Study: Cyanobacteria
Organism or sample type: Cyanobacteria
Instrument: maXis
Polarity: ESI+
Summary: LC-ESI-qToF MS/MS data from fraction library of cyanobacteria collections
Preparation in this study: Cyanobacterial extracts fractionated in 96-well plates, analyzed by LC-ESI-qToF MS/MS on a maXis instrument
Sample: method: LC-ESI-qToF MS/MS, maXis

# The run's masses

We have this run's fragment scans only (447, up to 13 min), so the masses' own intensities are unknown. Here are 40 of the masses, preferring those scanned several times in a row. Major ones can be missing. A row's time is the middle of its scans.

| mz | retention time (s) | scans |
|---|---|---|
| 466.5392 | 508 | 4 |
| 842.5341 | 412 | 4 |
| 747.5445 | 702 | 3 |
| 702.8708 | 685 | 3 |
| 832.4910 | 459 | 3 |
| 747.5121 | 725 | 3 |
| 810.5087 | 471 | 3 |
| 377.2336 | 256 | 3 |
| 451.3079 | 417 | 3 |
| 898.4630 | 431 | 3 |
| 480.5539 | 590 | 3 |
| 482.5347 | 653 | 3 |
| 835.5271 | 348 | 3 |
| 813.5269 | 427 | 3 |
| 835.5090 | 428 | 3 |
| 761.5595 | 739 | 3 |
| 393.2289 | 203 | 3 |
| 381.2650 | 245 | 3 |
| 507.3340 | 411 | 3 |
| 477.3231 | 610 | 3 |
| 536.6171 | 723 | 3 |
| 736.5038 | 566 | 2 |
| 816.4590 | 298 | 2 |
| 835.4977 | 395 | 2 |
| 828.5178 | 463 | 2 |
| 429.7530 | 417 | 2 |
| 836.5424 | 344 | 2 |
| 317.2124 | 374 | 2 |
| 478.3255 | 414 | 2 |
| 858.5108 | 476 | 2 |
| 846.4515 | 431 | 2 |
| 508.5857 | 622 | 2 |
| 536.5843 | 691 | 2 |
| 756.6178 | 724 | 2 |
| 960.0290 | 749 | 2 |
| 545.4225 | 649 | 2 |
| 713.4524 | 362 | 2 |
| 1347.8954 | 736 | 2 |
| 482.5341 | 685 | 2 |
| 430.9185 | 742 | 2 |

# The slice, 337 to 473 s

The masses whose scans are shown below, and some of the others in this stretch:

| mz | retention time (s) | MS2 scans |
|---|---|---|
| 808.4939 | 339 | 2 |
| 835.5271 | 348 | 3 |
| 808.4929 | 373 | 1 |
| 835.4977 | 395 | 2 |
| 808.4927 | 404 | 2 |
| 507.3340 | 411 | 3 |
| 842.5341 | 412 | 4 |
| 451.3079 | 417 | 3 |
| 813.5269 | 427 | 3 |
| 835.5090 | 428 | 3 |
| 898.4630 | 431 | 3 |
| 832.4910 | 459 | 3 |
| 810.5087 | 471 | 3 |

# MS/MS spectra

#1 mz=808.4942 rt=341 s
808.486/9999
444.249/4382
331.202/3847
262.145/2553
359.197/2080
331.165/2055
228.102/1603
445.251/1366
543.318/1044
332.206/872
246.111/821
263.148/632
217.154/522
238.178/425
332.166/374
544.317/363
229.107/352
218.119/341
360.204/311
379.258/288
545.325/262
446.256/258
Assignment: Likely formula C44H65N5O9 ([M+H]+, ion C44H66N5O9+). Estimated probability 0.98. Likely class: Peptidomimetics.
Chance of each structure for C44H65N5O9 [M+H]+:
Viequeamide b, C#CCCCC1OC(=O)C(C(C)C)NC(=O)C(C)N(C)C(=O)C2CCCN2C(=O)C(Cc2ccccc2)OC(=O)C(C(C)C)N(C)C(=O)C(C(C)C)NC(=O)C1(C)C 12%
not listed 88%

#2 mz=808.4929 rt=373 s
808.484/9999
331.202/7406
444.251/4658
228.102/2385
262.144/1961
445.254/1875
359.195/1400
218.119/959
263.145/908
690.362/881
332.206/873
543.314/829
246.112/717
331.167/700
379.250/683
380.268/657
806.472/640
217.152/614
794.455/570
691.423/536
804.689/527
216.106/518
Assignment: Likely formula C44H65N5O9 ([M+H]+, ion C44H66N5O9+). Estimated probability 0.94. Likely class: Peptidomimetics.
Chance of each structure for C44H65N5O9 [M+H]+:
Viequeamide b, C#CCCCC1OC(=O)C(C(C)C)NC(=O)C(C)N(C)C(=O)C2CCCN2C(=O)C(Cc2ccccc2)OC(=O)C(C(C)C)N(C)C(=O)C(C(C)C)NC(=O)C1(C)C 12%
not listed 88%

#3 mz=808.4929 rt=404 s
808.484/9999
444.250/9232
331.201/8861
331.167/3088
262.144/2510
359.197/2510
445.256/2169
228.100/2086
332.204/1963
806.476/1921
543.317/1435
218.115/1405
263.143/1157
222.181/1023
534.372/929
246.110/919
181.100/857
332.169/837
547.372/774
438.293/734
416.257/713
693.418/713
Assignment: Likely formula C44H65N5O9 ([M+H]+, ion C44H66N5O9+). Estimated probability 0.95. Likely class: Peptidomimetics.
Chance of each structure for C44H65N5O9 [M+H]+:
Viequeamide b, C#CCCCC1OC(=O)C(C(C)C)NC(=O)C(C)N(C)C(=O)C2CCCN2C(=O)C(Cc2ccccc2)OC(=O)C(C(C)C)N(C)C(=O)C(C(C)C)NC(=O)C1(C)C 16%
not listed 84%

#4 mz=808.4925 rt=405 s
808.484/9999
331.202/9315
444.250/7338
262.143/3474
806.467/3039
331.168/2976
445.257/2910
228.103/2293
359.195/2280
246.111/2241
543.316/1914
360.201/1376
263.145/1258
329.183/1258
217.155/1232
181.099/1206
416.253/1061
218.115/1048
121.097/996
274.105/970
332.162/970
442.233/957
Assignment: Likely formula C44H65N5O9 ([M+H]+, ion C44H66N5O9+). Estimated probability 0.95. Likely class: Peptidomimetics.
Chance of each structure for C44H65N5O9 [M+H]+:
Viequeamide b, C#CCCCC1OC(=O)C(C(C)C)NC(=O)C(C)N(C)C(=O)C2CCCN2C(=O)C(Cc2ccccc2)OC(=O)C(C(C)C)N(C)C(=O)C(C(C)C)NC(=O)C1(C)C 16%
not listed 84%

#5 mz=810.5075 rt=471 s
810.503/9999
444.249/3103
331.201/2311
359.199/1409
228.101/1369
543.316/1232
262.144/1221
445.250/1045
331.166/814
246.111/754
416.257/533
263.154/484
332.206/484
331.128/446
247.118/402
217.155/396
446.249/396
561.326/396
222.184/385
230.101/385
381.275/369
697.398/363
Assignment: Likely formula C44H67N5O9 ([M+H]+, ion C44H68N5O9+). Estimated probability 0.92. Likely class: Peptidomimetics.
Chance of each structure for C44H67N5O9 [M+H]+:
Viequeamide C, C=CCCCC1OC(=O)C(C(C)C)NC(=O)C(C)N(C)C(=O)C2CCCN2C(=O)C(Cc2ccccc2)OC(=O)C(C(C)C)N(C)C(=O)C(C(C)C)NC(=O)C1(C)C 25%
not listed 75%

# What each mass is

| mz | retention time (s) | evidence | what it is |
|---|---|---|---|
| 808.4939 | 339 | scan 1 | probably C44H65N5O9 [M+H]+ |
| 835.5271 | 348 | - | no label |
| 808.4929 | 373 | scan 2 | probably C44H65N5O9 [M+H]+ |
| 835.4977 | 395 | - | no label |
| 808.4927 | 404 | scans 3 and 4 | probably C44H65N5O9 [M+H]+ |
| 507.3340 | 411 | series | likely an ethoxylated polymer, in a series 44.026 Da apart in neutral mass |
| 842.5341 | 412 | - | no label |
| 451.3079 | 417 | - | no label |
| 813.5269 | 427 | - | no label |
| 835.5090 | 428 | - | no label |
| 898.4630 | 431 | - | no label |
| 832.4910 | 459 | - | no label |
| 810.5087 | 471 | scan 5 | probably C44H67N5O9 [M+H]+ |